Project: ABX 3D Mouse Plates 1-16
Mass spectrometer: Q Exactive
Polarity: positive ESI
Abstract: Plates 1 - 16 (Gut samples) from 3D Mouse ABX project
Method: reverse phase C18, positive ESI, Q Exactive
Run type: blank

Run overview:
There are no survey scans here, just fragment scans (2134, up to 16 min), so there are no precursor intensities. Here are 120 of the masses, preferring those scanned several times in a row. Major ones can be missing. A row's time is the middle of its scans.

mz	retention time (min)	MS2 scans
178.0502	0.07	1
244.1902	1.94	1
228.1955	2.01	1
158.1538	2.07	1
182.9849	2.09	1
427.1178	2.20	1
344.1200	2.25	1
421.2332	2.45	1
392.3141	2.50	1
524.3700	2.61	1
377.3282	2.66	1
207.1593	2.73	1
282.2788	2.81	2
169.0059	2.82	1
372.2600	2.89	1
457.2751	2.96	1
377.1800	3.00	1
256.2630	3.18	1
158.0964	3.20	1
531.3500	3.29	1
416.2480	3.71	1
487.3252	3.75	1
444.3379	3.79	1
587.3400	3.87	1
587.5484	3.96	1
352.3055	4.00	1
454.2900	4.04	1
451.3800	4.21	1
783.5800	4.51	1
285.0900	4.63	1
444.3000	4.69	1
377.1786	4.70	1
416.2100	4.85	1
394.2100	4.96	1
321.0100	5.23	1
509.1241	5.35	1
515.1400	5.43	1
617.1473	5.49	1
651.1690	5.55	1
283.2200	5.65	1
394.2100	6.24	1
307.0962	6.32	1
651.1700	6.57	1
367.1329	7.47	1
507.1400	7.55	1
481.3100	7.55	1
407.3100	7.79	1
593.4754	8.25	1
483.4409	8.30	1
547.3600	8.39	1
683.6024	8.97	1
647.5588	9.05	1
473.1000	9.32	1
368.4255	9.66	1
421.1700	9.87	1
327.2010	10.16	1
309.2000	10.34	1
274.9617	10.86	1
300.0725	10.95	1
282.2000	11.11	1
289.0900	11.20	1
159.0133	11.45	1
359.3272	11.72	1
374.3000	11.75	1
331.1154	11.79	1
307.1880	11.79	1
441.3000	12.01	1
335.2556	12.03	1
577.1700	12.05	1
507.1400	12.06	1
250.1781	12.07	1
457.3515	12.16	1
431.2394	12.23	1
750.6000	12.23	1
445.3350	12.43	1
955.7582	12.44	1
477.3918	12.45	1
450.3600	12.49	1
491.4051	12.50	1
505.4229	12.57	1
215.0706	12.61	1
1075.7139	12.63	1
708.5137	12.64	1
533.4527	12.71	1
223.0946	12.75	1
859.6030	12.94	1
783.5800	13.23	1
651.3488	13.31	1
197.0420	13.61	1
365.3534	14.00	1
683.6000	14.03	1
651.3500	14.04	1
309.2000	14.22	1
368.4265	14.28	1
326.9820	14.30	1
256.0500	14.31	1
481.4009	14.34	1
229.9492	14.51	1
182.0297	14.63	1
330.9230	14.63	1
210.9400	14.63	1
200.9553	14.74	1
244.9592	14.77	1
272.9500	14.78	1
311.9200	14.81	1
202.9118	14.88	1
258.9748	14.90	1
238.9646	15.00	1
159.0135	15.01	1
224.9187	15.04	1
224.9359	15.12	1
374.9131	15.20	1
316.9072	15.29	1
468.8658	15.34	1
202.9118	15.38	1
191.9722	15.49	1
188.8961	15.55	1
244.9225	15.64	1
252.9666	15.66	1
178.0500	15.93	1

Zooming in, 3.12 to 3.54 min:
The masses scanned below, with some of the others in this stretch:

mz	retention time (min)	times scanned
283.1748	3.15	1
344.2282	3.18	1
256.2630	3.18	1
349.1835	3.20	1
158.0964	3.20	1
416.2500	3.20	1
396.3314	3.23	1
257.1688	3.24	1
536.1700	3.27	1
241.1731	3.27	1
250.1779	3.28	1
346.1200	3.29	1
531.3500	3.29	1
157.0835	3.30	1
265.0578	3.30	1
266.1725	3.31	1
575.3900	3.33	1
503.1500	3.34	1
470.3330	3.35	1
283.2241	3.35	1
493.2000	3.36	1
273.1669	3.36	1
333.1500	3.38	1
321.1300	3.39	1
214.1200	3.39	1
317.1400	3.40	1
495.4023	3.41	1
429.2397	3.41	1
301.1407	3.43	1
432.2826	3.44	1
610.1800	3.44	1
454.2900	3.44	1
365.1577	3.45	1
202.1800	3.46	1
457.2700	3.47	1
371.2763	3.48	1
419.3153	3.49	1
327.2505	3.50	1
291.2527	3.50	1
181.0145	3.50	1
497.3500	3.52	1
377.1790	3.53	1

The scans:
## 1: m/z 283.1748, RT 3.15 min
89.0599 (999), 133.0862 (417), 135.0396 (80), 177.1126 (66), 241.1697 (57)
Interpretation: Formula C12H26O7, ion [M+H]+. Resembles Hexaethylene glycol (OCCOCCOCCOCCOCCOCCO) but not peak for peak; possibly an isomer. Compound class: Organooxygen compounds.
Annotated peaks:
m/z 177.1126 C8H17O4+
m/z 133.0862 C6H13O3+
m/z 89.0599 C4H9O2+

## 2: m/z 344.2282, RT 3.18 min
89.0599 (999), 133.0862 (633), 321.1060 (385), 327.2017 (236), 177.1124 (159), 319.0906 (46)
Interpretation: C14H30O8, seen as [M+NH4]+; assigned to heptaethylene glycol, OCCOCCOCCOCCOCCOCCOCCO. Likely class: Organooxygen compounds.
Ranked candidates for C14H30O8 [M+NH4]+:
heptaethylene glycol, OCCOCCOCCOCCOCCOCCOCCO (0.94)
not listed (0.06)
Annotated peaks:
m/z 327.2017 C14H31O8+ loss of NH3
m/z 177.1124 C8H17O4+
m/z 133.0862 C6H13O3+
m/z 89.0599 C4H9O2+

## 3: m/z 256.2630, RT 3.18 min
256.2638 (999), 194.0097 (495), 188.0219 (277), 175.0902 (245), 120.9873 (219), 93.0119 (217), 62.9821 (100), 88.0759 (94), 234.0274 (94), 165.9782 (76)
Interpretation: Tentative composition C16H34NO+. May be an in-source fragment. Much of the strong signal is not assigned to this ion.

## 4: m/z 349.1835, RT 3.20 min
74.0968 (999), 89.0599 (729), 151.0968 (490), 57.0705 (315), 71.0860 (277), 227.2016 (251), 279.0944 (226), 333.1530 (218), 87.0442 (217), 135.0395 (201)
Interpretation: Tentative composition C14H30NaO8+.
Annotated peaks:
m/z 333.1530 C13H26NaO8+ loss of CH4
m/z 151.0968 C6H15O4+
m/z 89.0599 C4H9O2+
m/z 87.0442 C4H7O2+
m/z 71.0860 C5H11+
m/z 57.0705 C4H9+

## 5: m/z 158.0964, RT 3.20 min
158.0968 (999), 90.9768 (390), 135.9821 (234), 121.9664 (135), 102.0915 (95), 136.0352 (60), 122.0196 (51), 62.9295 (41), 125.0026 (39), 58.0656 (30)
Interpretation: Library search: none. No formula scored well. Small ions: 58.0656 C3H8N+.

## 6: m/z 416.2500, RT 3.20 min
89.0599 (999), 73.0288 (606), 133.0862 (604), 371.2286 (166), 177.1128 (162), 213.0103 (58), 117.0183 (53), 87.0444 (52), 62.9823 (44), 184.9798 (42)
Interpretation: Ion C17H38NO10+, likely [M+NH4]+ of C17H34O10; structure open. Likely class: Carboxylic acids and derivatives.
Ranked candidates for C17H34O10 [M+NH4]+:
O=COCCOCCOCCOCCOCCOCCOCCOCCO (in silico) (0.21)
not listed (0.79)
Annotated peaks:
m/z 371.2286 C16H35O9+ loss of CH3NO
m/z 177.1128 C8H17O4+
m/z 133.0862 C6H13O3+
m/z 117.0183 C4H5O4+
m/z 89.0599 C4H9O2+
m/z 87.0444 C4H7O2+
m/z 73.0288 C3H5O2+

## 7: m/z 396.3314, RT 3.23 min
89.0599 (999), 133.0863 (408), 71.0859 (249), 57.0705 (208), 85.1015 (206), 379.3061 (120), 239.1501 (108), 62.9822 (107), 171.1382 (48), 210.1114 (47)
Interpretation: Tentatively 2-[2-[2-[2-(2-decoxyethoxy)ethoxy]ethoxy]ethoxy]ethanol, CCCCCCCCCCOCCOCCOCCOCCOCCO or a related isomer (C20H42O6, [M+NH4]+). Likely class: Organooxygen compounds.
Ranked candidates for C20H42O6 [M+NH4]+:
2-[2-[2-[2-(2-decoxyethoxy)ethoxy]ethoxy]ethoxy]ethanol, CCCCCCCCCCOCCOCCOCCOCCOCCO (0.32)
CCCCC(C)CCCCOCCOCCOCCOCCOCCO (0.06)
CCCCCCC(C)CCOCCOCCOCCOCCOCCO (0.05)
CC(C)CCCCCCCOCCOCCOCCOCCOCCO (0.04)
CCCCCC(C)CCCOCCOCCOCCOCCOCCO (0.04)
not listed (0.49)
Annotated peaks:
m/z 379.3061 C20H43O6+ loss of NH3
m/z 239.1501 C10H23O6+
m/z 171.1382 C10H19O2+
m/z 133.0863 C6H13O3+
m/z 89.0599 C4H9O2+
m/z 85.1015 C6H13+
m/z 71.0859 C5H11+
m/z 57.0705 C4H9+

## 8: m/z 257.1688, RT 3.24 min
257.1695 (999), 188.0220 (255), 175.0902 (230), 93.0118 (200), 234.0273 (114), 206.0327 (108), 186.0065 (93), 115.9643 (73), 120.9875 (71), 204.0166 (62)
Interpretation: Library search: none. No formula scored well.

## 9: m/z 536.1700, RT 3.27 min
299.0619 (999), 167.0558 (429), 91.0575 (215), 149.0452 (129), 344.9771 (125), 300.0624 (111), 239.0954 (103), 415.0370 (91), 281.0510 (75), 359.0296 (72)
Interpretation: Reads as siloxane background ion.

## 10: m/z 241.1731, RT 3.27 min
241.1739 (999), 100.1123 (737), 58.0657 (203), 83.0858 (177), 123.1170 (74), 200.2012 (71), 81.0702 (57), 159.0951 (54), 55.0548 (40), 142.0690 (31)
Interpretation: [M+H]+ of C13H24N2S; probably N,N'-Dicyclohexylthiourea, S=C(NC1CCCCC1)NC1CCCCC1 or a near isomer. Likely class: Thioureas.
Ranked candidates for C13H24N2S [M+H]+:
N,N'-Dicyclohexylthiourea, S=C(NC1CCCCC1)NC1CCCCC1 (0.43)
not listed (0.57)
Annotated peaks:
m/z 241.1739 C13H25N2S+ (precursor)
m/z 159.0951 C7H15N2S+ loss of C6H10
m/z 142.0690 C7H12NS+ loss of C6H13N
m/z 123.1170 C9H15+
m/z 100.1123 C6H14N+
m/z 83.0858 C6H11+
m/z 81.0702 C6H9+
m/z 58.0657 C3H8N+
m/z 55.0548 C4H7+

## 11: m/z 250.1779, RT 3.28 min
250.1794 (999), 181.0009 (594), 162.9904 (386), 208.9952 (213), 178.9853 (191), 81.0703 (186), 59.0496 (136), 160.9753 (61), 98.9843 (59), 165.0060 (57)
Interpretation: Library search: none. No formula scored well. Small ions: 81.0703 C6H9+, 59.0496 C3H7O+.

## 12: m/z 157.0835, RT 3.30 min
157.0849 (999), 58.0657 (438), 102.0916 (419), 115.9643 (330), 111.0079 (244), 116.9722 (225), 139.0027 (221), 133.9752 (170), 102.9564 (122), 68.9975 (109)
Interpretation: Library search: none. No formula scored well.

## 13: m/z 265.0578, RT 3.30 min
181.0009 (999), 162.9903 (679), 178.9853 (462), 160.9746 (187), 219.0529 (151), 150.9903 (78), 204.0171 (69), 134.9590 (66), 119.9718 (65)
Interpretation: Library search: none. Ranked ion formulas (unconfirmed): C8H14N2O6P+, score 0.18. Mass differences fit CH2O2 to 219.0529.

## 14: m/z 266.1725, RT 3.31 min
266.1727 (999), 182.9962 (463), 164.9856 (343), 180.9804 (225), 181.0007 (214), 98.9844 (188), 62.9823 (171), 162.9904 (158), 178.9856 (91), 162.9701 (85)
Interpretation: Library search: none. No formula scored well.

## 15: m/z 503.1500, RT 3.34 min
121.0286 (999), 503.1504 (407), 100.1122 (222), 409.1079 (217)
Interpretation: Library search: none. Ranked ion formulas (unconfirmed): C20H27N2O13+, score 0.13. Small ions: 100.1122 C6H14N+.

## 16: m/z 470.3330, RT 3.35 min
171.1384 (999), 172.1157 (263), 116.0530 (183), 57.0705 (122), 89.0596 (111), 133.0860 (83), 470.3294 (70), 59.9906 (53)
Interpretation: Tentatively CCCCCCCC(=O)OCCOCCOCCOCCOCCOCCOCCO or a related isomer (C22H44O9, [M+NH4]+). Likely class: Fatty Acyls.
Ranked candidates for C22H44O9 [M+NH4]+:
CCCCCCCC(=O)OCCOCCOCCOCCOCCOCCOCCO (0.40)
not listed (0.60)
Annotated peaks:
m/z 470.3294 C22H48NO9+ (precursor)
m/z 171.1384 C10H19O2+
m/z 133.0860 C6H13O3+
m/z 89.0596 C4H9O2+
m/z 57.0705 C4H9+

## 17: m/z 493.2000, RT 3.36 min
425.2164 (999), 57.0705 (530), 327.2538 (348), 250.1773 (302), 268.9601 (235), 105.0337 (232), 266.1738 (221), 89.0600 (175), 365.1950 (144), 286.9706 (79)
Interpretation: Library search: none. No formula scored well. Small ions: 89.0600 C4H9O2+, 57.0705 C4H9+. Possible markers: 89.0600 (polyethylene glycol unit).

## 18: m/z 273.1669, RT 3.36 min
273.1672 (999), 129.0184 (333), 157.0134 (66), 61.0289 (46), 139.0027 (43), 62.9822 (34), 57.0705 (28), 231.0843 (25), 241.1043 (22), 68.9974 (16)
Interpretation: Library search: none. No formula scored well. Small ions: 61.0289 C2H5O2+, 57.0705 C4H9+.

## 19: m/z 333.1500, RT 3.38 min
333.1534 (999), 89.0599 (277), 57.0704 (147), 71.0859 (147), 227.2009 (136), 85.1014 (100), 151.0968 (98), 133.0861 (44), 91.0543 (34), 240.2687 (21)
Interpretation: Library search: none. No formula scored well. Small ions: 91.0543 C7H7+, 89.0599 C4H9O2+, 85.1014 C6H13+, 71.0859 C5H11+, 57.0704 C4H9+. Possible markers: 89.0599 (polyethylene glycol unit).

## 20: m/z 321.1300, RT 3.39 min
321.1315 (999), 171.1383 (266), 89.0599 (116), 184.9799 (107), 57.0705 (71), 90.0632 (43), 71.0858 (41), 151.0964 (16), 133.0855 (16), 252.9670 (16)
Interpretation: Tentative composition C15H22NaO6+.
Annotated peaks:
m/z 321.1315 C15H22NaO6+ (precursor)
m/z 171.1383 C10H19O2+
m/z 151.0964 C6H15O4+
m/z 133.0855 C6H13O3+
m/z 89.0599 C4H9O2+
m/z 71.0858 C5H11+
m/z 57.0705 C4H9+

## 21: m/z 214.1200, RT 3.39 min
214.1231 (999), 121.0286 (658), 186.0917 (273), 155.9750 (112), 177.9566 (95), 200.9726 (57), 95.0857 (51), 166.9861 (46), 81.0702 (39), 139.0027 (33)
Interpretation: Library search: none. No formula scored well. Small ions: 95.0857 C7H11+, 81.0702 C6H9+.

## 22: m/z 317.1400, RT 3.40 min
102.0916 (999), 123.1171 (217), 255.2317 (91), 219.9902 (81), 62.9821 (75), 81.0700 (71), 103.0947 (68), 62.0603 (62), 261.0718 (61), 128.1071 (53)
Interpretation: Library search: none. No formula scored well. Small ions: 123.1171 C9H15+, 81.0700 C6H9+, 62.0603 C2H8NO+.

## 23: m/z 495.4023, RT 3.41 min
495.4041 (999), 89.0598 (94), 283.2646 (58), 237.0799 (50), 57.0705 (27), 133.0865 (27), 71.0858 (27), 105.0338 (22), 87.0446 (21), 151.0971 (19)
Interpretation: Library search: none. No formula scored well. Small ions: 133.0865 C6H13O3+, 89.0598 C4H9O2+, 87.0446 C4H7O2+, 71.0858 C5H11+, 57.0705 C4H9+. Possible markers: 133.0865 (polyethylene glycol unit), 89.0598 (polyethylene glycol unit).

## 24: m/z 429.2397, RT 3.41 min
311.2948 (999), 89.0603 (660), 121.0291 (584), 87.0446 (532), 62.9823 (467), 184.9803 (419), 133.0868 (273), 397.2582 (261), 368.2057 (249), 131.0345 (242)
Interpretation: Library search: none. No formula scored well. Small ions: 133.0868 C6H13O3+, 89.0603 C4H9O2+, 87.0446 C4H7O2+. Possible markers: 133.0868 (polyethylene glycol unit), 89.0603 (polyethylene glycol unit).

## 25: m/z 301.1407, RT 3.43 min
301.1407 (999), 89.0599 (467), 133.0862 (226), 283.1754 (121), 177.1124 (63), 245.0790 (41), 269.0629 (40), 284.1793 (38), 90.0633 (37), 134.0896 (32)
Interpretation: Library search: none. Ranked ion formulas (unconfirmed): C11H26O7P+, score 0.23. Small ions: 89.0599 C4H9O2+. Possible markers: 89.0599 (polyethylene glycol unit).

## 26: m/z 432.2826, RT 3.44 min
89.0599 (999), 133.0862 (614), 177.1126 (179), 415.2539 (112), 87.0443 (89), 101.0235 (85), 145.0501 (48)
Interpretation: [M+NH4]+ of C18H38O10: Nonaethylene glycol, OCCOCCOCCOCCOCCOCCOCCOCCOCCO, or an isomer much like it. Likely class: Organooxygen compounds.
Ranked candidates for C18H38O10 [M+NH4]+:
Nonaethylene glycol, OCCOCCOCCOCCOCCOCCOCCOCCOCCO (0.43)
not listed (0.57)
Annotated peaks:
m/z 415.2539 C18H39O10+ loss of NH3
m/z 177.1126 C8H17O4+
m/z 145.0501 C6H9O4+
m/z 133.0862 C6H13O3+
m/z 101.0235 C4H5O3+
m/z 89.0599 C4H9O2+
m/z 87.0443 C4H7O2+

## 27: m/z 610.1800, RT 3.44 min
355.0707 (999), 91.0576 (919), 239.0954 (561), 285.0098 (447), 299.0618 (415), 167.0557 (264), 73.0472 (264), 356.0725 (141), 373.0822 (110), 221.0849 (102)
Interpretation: Reads as siloxane background ion.

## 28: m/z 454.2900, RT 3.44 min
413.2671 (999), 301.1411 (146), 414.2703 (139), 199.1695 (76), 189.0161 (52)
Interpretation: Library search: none. Ranked ion formulas (unconfirmed): C21H45NO7P+, score 0.11.

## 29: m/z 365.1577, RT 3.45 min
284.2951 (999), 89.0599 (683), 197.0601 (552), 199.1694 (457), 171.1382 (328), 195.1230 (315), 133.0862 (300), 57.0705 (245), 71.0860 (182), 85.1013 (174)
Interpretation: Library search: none. No formula scored well. Small ions: 89.0599 C4H9O2+, 85.1013 C6H13+, 71.0860 C5H11+, 57.0705 C4H9+. Possible markers: 89.0599 (polyethylene glycol unit).

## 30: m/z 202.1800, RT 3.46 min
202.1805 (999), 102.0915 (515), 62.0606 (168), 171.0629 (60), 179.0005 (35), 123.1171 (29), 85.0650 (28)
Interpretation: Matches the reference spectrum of 4-Hydroxy-1-(2-hydroxyethyl)-2,2,6,6-tetramethylpiperidine. Formula C11H23NO2, ion [M+H]+, structure CC1(C)CC(O)CC(C)(C)N1CCO.
Annotated peaks:
m/z 202.1805 C11H24NO2+ (precursor)
m/z 123.1171 C9H15+
m/z 102.0915 C5H12NO+
m/z 85.0650 C5H9O+
m/z 62.0606 C2H8NO+

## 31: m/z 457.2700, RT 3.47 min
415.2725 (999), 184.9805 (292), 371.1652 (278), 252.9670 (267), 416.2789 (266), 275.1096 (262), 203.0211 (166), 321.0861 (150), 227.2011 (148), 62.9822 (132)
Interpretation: Tentative composition C26H42KO4+. This ion alone may not settle the call.

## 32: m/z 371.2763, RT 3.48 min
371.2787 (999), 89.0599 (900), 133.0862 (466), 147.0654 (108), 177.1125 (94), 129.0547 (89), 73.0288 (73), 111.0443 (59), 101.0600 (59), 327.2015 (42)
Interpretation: Ion C19H40NaO5+, likely [M+Na]+ of C19H40O5; structure open.
Ranked candidates for C19H40O5 [M+Na]+:
3-(2-hydroxy-3-tridecoxypropoxy)propane-1,2-diol, CCCCCCCCCCCCCOCC(O)COCC(O)CO (0.09)
2-[2-[2-(2-undecoxyethoxy)ethoxy]ethoxy]ethanol, CCCCCCCCCCCOCCOCCOCCOCCO (0.03)
not listed (0.88)
Annotated peaks:
m/z 371.2787 C19H40NaO5+ (precursor)
m/z 147.0654 C6H11O4+
m/z 129.0547 C6H9O3+
m/z 111.0443 C6H7O2+
m/z 101.0600 C5H9O2+
m/z 73.0288 C3H5O2+

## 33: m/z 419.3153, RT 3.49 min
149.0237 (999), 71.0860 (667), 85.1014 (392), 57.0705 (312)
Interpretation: Ion C26H43O4+, likely [M+H]+ of C26H42O4; structure open. Likely class: Benzene and substituted derivatives.
Annotated peaks:
m/z 149.0237 C8H5O3+
m/z 85.1014 C6H13+
m/z 71.0860 C5H11+
m/z 57.0705 C4H9+

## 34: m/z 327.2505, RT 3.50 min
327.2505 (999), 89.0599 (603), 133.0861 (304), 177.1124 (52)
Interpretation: Tentative composition C17H36NaO4+.

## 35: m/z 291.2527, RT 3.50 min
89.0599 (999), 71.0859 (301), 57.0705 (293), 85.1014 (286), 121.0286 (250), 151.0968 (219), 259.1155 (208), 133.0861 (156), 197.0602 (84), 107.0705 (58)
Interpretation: Tentatively 2-[2-(2-decoxyethoxy)ethoxy]ethanol, CCCCCCCCCCOCCOCCOCCO or a related isomer (C16H34O4, [M+H]+). Likely class: Organooxygen compounds.
Ranked candidates for C16H34O4 [M+H]+:
2-[2-(2-decoxyethoxy)ethoxy]ethanol, CCCCCCCCCCOCCOCCOCCO (0.32)
2-[2-(2-decan-2-yloxyethoxy)ethoxy]ethanol, CCCCCCCCC(C)OCCOCCOCCO (0.04)
not listed (0.64)
Annotated peaks:
m/z 151.0968 C6H15O4+
m/z 107.0705 C4H11O3+
m/z 85.1014 C6H13+
m/z 71.0859 C5H11+
m/z 57.0705 C4H9+

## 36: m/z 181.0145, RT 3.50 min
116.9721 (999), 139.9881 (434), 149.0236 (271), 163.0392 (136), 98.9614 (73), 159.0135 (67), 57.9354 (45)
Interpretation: Reads as inorganic or metal-containing ion.

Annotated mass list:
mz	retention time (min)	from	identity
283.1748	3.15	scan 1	tentatively Hexaethylene glycol or an isomer, C12H26O7 [M+H]+, usually a lab contaminant
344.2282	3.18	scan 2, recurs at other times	heptaethylene glycol, C14H30O8 [M+NH4]+, usually a lab contaminant (perhaps background, or a peak's tail)
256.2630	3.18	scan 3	tentatively C16H34NO+ (the spectrum may be mixed)
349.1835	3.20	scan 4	tentatively C14H30NaO8+
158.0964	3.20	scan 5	unassigned
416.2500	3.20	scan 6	probably C17H34O10 [M+NH4]+
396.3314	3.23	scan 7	tentatively 2-[2-[2-[2-(2-decoxyethoxy)ethoxy]ethoxy]ethoxy]ethanol or an isomer, C20H42O6 [M+NH4]+, usually a lab contaminant
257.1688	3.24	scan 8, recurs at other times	unassigned (perhaps background, or a peak's tail)
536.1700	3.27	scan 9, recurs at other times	probably a siloxane background ion (perhaps background, or a peak's tail)
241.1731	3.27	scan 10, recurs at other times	likely N,N'-Dicyclohexylthiourea or an isomer, C13H24N2S [M+H]+, usually a lab contaminant (perhaps background, or a peak's tail)
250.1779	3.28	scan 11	unassigned
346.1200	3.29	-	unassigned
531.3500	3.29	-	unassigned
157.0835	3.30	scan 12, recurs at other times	unassigned (perhaps background, or a peak's tail)
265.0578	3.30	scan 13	unassigned
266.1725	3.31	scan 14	unassigned
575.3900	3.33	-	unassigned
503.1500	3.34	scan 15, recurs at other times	unassigned (perhaps background, or a peak's tail)
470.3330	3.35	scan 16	tentatively CCCCCCCC(=O)OCCOCCOCCOCCOCCOCCOCCO or an isomer, C22H44O9 [M+NH4]+, usually a lab contaminant
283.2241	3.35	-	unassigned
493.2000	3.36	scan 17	unassigned
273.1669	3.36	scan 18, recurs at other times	unassigned (perhaps background, or a peak's tail)
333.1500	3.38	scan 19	unassigned
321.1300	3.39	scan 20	tentatively C15H22NaO6+
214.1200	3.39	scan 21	unassigned
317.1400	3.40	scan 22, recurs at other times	unassigned (perhaps background, or a peak's tail)
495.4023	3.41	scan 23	unassigned
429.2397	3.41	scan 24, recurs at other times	unassigned (perhaps background, or a peak's tail)
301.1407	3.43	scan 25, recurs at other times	unassigned (perhaps background, or a peak's tail)
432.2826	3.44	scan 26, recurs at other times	Nonaethylene glycol or an isomer, C18H38O10 [M+NH4]+, usually a lab contaminant (perhaps background, or a peak's tail)
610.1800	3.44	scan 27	probably a siloxane background ion
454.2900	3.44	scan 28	unassigned
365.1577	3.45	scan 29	unassigned
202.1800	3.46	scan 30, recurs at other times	putatively 4-Hydroxy-1-(2-hydroxyethyl)-2,2,6,6-tetramethylpiperidine, C11H23NO2 [M+H]+, usually a lab contaminant (perhaps background, or a peak's tail)
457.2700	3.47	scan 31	tentatively C26H42KO4+
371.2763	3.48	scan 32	probably C19H40O5 [M+Na]+
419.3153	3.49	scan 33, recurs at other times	probably C26H42O4 [M+H]+ (perhaps background, or a peak's tail)
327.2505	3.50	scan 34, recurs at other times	tentatively C17H36NaO4+ (perhaps background, or a peak's tail)
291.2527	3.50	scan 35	tentatively 2-[2-(2-decoxyethoxy)ethoxy]ethanol or an isomer, C16H34O4 [M+H]+, usually a lab contaminant
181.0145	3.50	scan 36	probably an inorganic or metal-containing ion
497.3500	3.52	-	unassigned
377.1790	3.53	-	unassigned